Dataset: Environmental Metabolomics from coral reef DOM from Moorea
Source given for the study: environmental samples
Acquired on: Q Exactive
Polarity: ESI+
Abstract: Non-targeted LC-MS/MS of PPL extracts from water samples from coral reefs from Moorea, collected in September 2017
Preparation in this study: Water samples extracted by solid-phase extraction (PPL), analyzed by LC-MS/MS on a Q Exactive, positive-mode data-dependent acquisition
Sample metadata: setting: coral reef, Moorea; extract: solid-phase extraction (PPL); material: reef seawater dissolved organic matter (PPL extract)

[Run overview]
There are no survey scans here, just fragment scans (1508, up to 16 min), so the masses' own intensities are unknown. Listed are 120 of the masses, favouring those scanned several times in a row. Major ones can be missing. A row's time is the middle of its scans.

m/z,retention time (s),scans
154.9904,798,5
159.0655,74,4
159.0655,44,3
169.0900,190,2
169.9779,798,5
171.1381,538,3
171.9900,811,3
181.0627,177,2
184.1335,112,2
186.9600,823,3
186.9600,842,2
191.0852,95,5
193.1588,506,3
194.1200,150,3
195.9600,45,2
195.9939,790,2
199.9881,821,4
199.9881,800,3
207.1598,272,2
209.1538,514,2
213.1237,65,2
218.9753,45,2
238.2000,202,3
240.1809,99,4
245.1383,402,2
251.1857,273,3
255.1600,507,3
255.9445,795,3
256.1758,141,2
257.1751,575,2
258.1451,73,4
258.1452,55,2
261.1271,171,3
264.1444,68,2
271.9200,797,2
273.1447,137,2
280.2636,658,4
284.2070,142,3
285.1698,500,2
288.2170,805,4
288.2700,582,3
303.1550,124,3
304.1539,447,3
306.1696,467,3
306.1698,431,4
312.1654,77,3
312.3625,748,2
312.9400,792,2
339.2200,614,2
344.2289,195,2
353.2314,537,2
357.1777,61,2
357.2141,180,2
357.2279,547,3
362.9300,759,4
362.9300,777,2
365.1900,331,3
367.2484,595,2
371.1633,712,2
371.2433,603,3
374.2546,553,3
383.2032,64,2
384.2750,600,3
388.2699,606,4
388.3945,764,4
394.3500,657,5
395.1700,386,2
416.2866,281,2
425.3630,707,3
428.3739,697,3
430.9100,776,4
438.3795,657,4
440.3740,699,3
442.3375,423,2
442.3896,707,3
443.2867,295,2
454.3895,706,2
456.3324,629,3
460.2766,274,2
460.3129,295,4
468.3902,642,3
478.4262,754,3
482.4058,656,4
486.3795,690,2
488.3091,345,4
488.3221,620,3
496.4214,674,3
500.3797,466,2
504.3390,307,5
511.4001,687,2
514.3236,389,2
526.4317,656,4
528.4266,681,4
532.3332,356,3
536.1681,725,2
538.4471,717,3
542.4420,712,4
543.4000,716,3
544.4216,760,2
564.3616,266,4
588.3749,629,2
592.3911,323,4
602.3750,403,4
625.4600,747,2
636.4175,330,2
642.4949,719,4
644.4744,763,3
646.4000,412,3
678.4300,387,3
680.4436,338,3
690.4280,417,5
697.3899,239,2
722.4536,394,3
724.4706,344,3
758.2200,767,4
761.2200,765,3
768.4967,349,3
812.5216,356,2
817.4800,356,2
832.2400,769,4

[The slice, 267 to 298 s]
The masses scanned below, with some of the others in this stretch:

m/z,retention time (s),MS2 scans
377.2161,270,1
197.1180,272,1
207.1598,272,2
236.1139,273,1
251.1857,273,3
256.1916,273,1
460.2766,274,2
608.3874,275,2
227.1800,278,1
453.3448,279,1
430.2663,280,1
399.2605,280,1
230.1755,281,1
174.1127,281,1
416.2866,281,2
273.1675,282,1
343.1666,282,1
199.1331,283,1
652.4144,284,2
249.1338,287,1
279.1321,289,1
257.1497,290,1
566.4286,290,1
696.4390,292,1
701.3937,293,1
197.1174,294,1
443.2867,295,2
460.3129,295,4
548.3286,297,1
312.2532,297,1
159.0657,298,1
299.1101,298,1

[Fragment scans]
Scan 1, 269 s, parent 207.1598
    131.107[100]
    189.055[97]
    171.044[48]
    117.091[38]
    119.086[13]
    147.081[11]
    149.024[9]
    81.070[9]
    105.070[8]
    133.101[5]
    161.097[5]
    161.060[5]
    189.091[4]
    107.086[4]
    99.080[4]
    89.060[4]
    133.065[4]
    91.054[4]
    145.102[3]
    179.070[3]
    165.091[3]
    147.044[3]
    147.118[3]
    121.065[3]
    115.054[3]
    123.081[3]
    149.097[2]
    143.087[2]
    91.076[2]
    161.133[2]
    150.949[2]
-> C10H23O4+; most likely C10H22O4 as [M+H]+. No structure assigned.

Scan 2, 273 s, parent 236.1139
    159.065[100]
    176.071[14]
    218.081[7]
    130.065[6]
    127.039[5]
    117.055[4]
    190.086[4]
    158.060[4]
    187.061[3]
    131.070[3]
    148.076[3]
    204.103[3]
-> [M+NH4]+ of C9H14O6, probably triacetin, CC(=O)OCC(COC(C)=O)OC(C)=O.
Structure candidates for C9H14O6 [M+NH4]+, most likely first:
  triacetin, CC(=O)OCC(COC(C)=O)OC(C)=O: 0.70
  [2-acetyloxy-2-(2-oxopropoxy)ethyl] acetate, CC(=O)COC(COC(C)=O)OC(C)=O: 0.06
  1,1-diacetyloxypropan-2-yl acetate, CC(=O)OC(C)C(OC(C)=O)OC(C)=O: 0.04
  2,2-diacetyloxypropyl acetate, CC(=O)OCC(C)(OC(C)=O)OC(C)=O: 0.03
  something else: 0.17
Peak formulas, by exact mass:
  m/z 127.039 C6H7O3+
  m/z 159.065 C7H11O4+ (C2H7NO2 lost)

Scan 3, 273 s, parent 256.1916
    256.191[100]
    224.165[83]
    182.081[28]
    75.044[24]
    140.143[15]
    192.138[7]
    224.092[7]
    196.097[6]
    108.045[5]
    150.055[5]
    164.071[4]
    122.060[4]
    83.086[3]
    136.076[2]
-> C14H26NO3+; most likely C14H25NO3 as [M+H]+. No structure assigned.
Peak formulas, by exact mass:
  m/z 75.044 C3H7O2+
  m/z 108.045 C6H6NO+
  m/z 122.060 C7H8NO+
  m/z 140.143 C9H18N+
  m/z 192.138 C12H18NO+
  m/z 224.165 C13H22NO2+ (CH4O lost)
  m/z 256.191 precursor

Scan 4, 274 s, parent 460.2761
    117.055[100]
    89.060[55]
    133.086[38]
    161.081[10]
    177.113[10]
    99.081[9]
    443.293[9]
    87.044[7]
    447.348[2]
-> [M+NH4]+ of C19H38O11, probably COC(=O)COCCOCCOCCOCCOCCOCCOCCOCCO.
Structure candidates for C19H38O11 [M+NH4]+, most likely first:
  COC(=O)COCCOCCOCCOCCOCCOCCOCCOCCO: 0.73
  O=C(O)CCOCCOCCOCCOCCOCCOCCOCCOCCO: 0.05
  something else: 0.22
Peak formulas, by exact mass:
  m/z 87.044 C4H7O2+
  m/z 89.060 C4H9O2+ from *CCOCCO
  m/z 99.081 C6H11O+
  m/z 117.055 C5H9O3+
  m/z 133.086 C6H13O3+ from *CCOCCOCCO
  m/z 161.081 C7H13O4+
  m/z 177.113 C8H17O4+ from *CCOCCOCCOCCO

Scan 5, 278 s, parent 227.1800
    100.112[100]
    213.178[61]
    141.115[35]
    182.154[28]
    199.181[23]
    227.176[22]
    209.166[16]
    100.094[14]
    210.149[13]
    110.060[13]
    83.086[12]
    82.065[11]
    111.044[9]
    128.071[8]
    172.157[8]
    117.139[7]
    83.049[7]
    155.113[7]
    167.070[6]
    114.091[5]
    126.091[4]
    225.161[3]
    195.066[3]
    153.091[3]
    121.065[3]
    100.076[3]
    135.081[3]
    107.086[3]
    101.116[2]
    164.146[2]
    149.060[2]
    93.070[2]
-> Fragments with one fitting formula: 83.086 C6H11+.

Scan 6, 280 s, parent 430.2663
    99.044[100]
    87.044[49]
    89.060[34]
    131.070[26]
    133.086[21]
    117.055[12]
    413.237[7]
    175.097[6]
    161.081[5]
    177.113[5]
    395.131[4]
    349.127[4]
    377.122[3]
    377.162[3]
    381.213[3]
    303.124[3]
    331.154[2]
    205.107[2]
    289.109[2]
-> Tentatively COC(=O)CCOCCOCCOCCOCCOCCOCCOCCO or a related isomer (C18H36O10, [M+NH4]+).
Structure candidates for C18H36O10 [M+NH4]+, most likely first:
  COC(=O)CCOCCOCCOCCOCCOCCOCCOCCO: 0.27
  something else: 0.73
Peak formulas, by exact mass:
  m/z 87.044 C4H7O2+
  m/z 89.060 C4H9O2+
  m/z 99.044 C5H7O2+
  m/z 117.055 C5H9O3+
  m/z 131.070 C6H11O3+
  m/z 133.086 C6H13O3+
  m/z 161.081 C7H13O4+
  m/z 175.097 C8H15O4+
  m/z 177.113 C8H17O4+

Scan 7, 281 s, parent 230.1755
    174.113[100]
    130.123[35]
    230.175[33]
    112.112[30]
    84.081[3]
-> [M+H]+ of C12H23NO3, probably Icaridin, CCC(C)OC(=O)N1CCCCC1CCO.
Structure candidates for C12H23NO3 [M+H]+, most likely first:
  Icaridin, CCC(C)OC(=O)N1CCCCC1CCO: 0.81
  something else: 0.19
Peak formulas, by exact mass:
  m/z 112.112 C7H14N+
  m/z 130.123 C7H16NO+ from *N1CCCCC1CCO
  m/z 174.113 C8H16NO3+ from *OC(=O)N1CCCCC1CCO
  m/z 230.175 precursor

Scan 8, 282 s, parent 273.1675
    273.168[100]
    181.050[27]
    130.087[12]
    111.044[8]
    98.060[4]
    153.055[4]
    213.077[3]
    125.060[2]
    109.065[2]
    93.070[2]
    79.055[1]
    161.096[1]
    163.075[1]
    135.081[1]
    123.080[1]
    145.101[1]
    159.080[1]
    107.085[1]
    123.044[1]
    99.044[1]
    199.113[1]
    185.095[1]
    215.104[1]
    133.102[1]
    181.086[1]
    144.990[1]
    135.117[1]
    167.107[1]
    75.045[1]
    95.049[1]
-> Composition C12H26NaO5+; not identified further. Another ion of the same compound would help confirm this.

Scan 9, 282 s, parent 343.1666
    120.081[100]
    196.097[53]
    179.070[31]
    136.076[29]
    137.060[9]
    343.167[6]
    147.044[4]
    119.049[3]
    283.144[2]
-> C19H23N2O4+; most likely C19H22N2O4 as [M+H]+. No structure assigned.
Structure candidates for C19H22N2O4 [M+H]+, most likely first:
  COC(=O)C(Cc1ccc(O)cc1)NC(=O)C(N)Cc1ccccc1 (in silico): 0.19
  something else: 0.81
Peak formulas, by exact mass:
  m/z 120.081 C8H10N+
  m/z 136.076 C8H10NO+
  m/z 137.060 C8H9O2+
  m/z 147.044 C9H7O2+
  m/z 179.070 C10H11O3+
  m/z 196.097 C10H14NO3+
  m/z 343.167 precursor

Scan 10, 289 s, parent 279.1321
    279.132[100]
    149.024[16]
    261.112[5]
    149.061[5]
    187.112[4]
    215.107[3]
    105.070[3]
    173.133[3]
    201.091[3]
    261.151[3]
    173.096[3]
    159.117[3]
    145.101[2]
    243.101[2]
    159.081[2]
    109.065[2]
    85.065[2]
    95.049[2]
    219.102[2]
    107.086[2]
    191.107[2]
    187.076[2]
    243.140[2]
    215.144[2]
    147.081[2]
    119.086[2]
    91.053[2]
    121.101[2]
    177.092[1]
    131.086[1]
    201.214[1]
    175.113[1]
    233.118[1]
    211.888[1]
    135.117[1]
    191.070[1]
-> Fragments with one fitting formula: 145.101 C11H13+, 135.117 C10H15+, 121.101 C9H13+, 109.065 C7H9O+, 107.086 C8H11+, 105.070 C8H9+, 95.049 C6H7O+, 85.065 C5H9O+.

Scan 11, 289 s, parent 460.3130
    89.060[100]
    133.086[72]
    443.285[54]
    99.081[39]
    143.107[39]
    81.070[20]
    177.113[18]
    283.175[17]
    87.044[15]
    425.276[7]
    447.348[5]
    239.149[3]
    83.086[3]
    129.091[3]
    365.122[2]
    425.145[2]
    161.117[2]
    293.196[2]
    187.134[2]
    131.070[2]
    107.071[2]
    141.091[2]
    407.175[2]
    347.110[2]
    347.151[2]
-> C20H46NO10+; most likely C20H42O10 as [M+NH4]+. No structure assigned.
Peak formulas, by exact mass:
  m/z 81.070 C6H9+
  m/z 87.044 C4H7O2+
  m/z 89.060 C4H9O2+
  m/z 99.081 C6H11O+
  m/z 133.086 C6H13O3+
  m/z 143.107 C8H15O2+
  m/z 177.113 C8H17O4+
  m/z 283.175 C12H27O7+
  m/z 425.276 C20H41O9+ (H2O + NH3 lost)
  m/z 443.285 C20H43O10+ (NH3 lost)

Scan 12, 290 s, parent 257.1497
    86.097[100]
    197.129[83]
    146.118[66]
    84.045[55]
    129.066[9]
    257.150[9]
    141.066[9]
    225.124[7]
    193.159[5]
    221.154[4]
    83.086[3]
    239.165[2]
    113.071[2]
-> C12H21N2O4+; most likely C12H20N2O4 as [M+H]+. No structure assigned. Likely class: Carboxylic acids and derivatives.
Structure candidates for C12H20N2O4 [M+H]+, most likely first:
  Pyroglutamylleucine methyl ester, COC(=O)C(CC(C)C)NC(=O)C1CCC(=O)N1: 0.18
  something else: 0.82
Peak formulas, by exact mass:
  m/z 84.045 C4H6NO+
  m/z 86.097 C5H12N+
  m/z 129.066 C5H9N2O2+
  m/z 141.066 C6H9N2O2+
  m/z 146.118 C7H16NO2+
  m/z 197.129 C10H17N2O2+ (C2H4O2 lost)
  m/z 225.124 C11H17N2O3+ (CH4O lost)
  m/z 257.150 precursor

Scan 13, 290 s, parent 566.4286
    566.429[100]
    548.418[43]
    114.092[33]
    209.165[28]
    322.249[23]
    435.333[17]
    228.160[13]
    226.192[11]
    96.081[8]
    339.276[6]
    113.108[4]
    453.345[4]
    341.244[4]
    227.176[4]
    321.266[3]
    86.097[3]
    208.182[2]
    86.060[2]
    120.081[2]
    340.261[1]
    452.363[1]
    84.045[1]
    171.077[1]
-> Tentatively O=C1CCCCCNC(=O)CCCCCNC(=O)CCCCCNC(=O)CCCCCNC(=O)CCCCCN1 (C30H55N5O5, [M+H]+).
Structure candidates for C30H55N5O5 [M+H]+, most likely first:
  O=C1CCCCCNC(=O)CCCCCNC(=O)CCCCCNC(=O)CCCCCNC(=O)CCCCCN1: 0.58
  something else: 0.42
Peak formulas, by exact mass:
  m/z 86.060 C4H8NO+
  m/z 86.097 C5H12N+
  m/z 96.081 C6H10N+
  m/z 113.108 C6H13N2+
  m/z 114.092 C6H12NO+
  m/z 120.081 C8H10N+
  m/z 208.182 C12H22N3+
  m/z 209.165 C12H21N2O+
  m/z 226.192 C12H24N3O+
  m/z 227.176 C12H23N2O2+
  m/z 228.160 C12H22NO3+
  m/z 321.266 C18H33N4O+
  m/z 322.249 C18H32N3O2+
  m/z 339.276 C18H35N4O2+
  m/z 341.244 C18H33N2O4+
  m/z 435.333 C24H43N4O3+
  m/z 548.418 C30H54N5O4+ (H2O lost)
  m/z 566.429 precursor

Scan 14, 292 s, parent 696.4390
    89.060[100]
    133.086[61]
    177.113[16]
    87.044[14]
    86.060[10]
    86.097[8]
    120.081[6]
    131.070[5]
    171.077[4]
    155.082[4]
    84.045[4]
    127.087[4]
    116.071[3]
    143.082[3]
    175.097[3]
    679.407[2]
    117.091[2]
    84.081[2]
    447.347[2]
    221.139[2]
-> [M+NH4]+ of C30H62O16, probably HO-PEG15-OH, OCCOCCOCCOCCOCCOCCOCCOCCOCCOCCOCCOCCOCCOCCOCCO.
Structure candidates for C30H62O16 [M+NH4]+, most likely first:
  HO-PEG15-OH, OCCOCCOCCOCCOCCOCCOCCOCCOCCOCCOCCOCCOCCOCCOCCO: 0.87
  something else: 0.13
Peak formulas, by exact mass:
  m/z 87.044 C4H7O2+
  m/z 89.060 C4H9O2+ from *CCOCCO
  m/z 131.070 C6H11O3+
  m/z 133.086 C6H13O3+ from *CCOCCOCCO
  m/z 177.113 C8H17O4+ from *CCOCCOCCOCCO

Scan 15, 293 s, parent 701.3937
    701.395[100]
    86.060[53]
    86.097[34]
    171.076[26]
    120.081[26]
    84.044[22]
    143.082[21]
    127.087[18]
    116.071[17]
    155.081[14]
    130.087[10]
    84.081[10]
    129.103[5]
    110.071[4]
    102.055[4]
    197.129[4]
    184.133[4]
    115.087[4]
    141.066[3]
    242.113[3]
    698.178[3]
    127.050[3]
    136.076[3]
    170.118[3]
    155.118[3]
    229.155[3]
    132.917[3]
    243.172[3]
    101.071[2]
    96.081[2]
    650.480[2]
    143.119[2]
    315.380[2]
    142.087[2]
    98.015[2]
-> Comes out with scan 14, and the two masses fit one molecule, C30H62O16, as [M+NH4]+ there and [M+Na]+ here. Without that clue: Fragments with one fitting formula: 171.076 C7H11N2O3+, 170.118 C9H16NO2+, 155.118 C8H15N2O+, 155.081 C7H11N2O2+, 143.082 C6H11N2O2+, 141.066 C6H9N2O2+, 136.076 C8H10NO+, 130.087 C6H12NO2+, 129.103 C6H13N2O+, 127.087 C6H11N2O+, 127.050 C5H7N2O2+, 120.081 C8H10N+, 116.071 C5H10NO2+, 115.087 C5H11N2O+, 110.071 C5H8N3+, 102.055 C4H8NO2+, 86.097 C5H12N+, 86.060 C4H8NO+, 84.081 C5H10N+, 84.044 C4H6NO+. Often a marker: 120.081 (phenylalanine immonium), 86.097 (leucine or isoleucine immonium), 84.081 (lysine or pipecolate immonium); isomers are possible.

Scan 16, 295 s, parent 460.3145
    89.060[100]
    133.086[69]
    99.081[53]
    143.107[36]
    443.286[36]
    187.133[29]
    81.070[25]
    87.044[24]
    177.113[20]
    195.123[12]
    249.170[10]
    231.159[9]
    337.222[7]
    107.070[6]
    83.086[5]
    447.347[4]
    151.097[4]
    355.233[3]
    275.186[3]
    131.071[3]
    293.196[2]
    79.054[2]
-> C20H46NO10+; most likely C20H42O10 as [M+NH4]+. No structure assigned.
Peak formulas, by exact mass:
  m/z 81.070 C6H9+
  m/z 83.086 C6H11+
  m/z 87.044 C4H7O2+
  m/z 89.060 C4H9O2+
  m/z 99.081 C6H11O+
  m/z 107.070 C4H11O3+
  m/z 133.086 C6H13O3+
  m/z 143.107 C8H15O2+
  m/z 151.097 C6H15O4+
  m/z 177.113 C8H17O4+
  m/z 187.133 C10H19O3+
  m/z 195.123 C8H19O5+
  m/z 231.159 C12H23O4+
  m/z 249.170 C12H25O5+
  m/z 443.286 C20H43O10+ (NH3 lost)

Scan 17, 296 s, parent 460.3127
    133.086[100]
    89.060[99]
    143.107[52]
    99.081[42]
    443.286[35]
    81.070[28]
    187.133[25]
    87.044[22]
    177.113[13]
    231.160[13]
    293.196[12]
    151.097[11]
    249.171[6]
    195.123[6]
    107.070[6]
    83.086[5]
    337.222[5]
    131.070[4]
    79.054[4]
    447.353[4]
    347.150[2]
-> C20H46NO10+; most likely C20H42O10 as [M+NH4]+. No structure assigned.
Peak formulas, by exact mass:
  m/z 79.054 C6H7+
  m/z 81.070 C6H9+
  m/z 83.086 C6H11+
  m/z 87.044 C4H7O2+
  m/z 89.060 C4H9O2+
  m/z 99.081 C6H11O+
  m/z 107.070 C4H11O3+
  m/z 131.070 C6H11O3+
  m/z 133.086 C6H13O3+
  m/z 143.107 C8H15O2+
  m/z 151.097 C6H15O4+
  m/z 177.113 C8H17O4+
  m/z 187.133 C10H19O3+
  m/z 195.123 C8H19O5+
  m/z 231.160 C12H23O4+
  m/z 249.171 C12H25O5+
  m/z 443.286 C20H43O10+ (NH3 lost)

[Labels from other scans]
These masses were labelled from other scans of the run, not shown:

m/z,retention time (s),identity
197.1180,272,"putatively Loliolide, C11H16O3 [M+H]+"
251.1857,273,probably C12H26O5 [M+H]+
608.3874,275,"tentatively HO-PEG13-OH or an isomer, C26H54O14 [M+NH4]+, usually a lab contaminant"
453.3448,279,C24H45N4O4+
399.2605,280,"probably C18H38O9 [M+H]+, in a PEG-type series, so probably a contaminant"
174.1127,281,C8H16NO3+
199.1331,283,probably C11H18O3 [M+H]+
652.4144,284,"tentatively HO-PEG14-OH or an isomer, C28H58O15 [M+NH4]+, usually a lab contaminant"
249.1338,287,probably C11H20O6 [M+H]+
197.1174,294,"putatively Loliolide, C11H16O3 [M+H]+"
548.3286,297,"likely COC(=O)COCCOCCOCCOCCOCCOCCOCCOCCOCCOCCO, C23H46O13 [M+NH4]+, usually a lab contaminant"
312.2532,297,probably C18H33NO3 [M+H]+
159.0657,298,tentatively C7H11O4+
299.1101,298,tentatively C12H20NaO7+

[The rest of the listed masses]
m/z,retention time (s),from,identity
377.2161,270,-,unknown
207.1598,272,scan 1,probably C10H22O4 [M+H]+
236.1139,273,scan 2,"likely triacetin, C9H14O6 [M+NH4]+"
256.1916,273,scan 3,probably C14H25NO3 [M+H]+
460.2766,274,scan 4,"likely COC(=O)COCCOCCOCCOCCOCCOCCOCCOCCO, C19H38O11 [M+NH4]+, usually a lab contaminant"
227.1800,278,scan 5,unknown
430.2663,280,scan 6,"tentatively COC(=O)CCOCCOCCOCCOCCOCCOCCOCCO or an isomer, C18H36O10 [M+NH4]+, usually a lab contaminant"
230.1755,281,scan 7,"likely Icaridin, C12H23NO3 [M+H]+"
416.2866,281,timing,"probably [M+NH4]+ of the molecule that gives 399.2605 (C18H38O9), in a PEG-type series, so probably a contaminant"
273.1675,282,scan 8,probably C12H26NaO5+
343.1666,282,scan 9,probably C19H22N2O4 [M+H]+
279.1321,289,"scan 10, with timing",probably [M+Na]+ of the molecule that gives 257.1497 (C12H20N2O4)
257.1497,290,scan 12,probably C12H20N2O4 [M+H]+
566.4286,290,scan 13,"tentatively O=C1CCCCCNC(=O)CCCCCNC(=O)CCCCCNC(=O)CCCCCNC(=O)CCCCCN1, C30H55N5O5 [M+H]+, usually a lab contaminant"
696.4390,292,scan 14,"likely HO-PEG15-OH, C30H62O16 [M+NH4]+, usually a lab contaminant"
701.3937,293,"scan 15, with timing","probably [M+Na]+ of the molecule that gives 696.4390 (likely HO-PEG15-OH), usually a lab contaminant"
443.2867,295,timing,"probably [M+H]+ of the molecule that gives 460.3129 (C20H42O10), in a PEG-type series, so probably a contaminant"
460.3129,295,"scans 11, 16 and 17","probably C20H42O10 [M+NH4]+, in a PEG-type series, so probably a contaminant"

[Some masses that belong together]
- At 280 s, 2 masses probably come from one molecule, C18H38O9, in a PEG-type series, so probably a contaminant: 399.2605 [M+H]+ and 416.2866 [M+NH4]+.
- At 290 s, 2 masses probably come from one molecule, C12H20N2O4: 257.1497 [M+H]+ and 279.1321 [M+Na]+.
- At 292 s, 2 masses probably come from one molecule, likely HO-PEG15-OH (C30H62O16), usually a lab contaminant: 696.4390 [M+NH4]+ and 701.3937 [M+Na]+.
- At 295 s, 2 masses probably come from one molecule, C20H42O10, in a PEG-type series, so probably a contaminant: 460.3129 [M+NH4]+ and 443.2867 [M+H]+.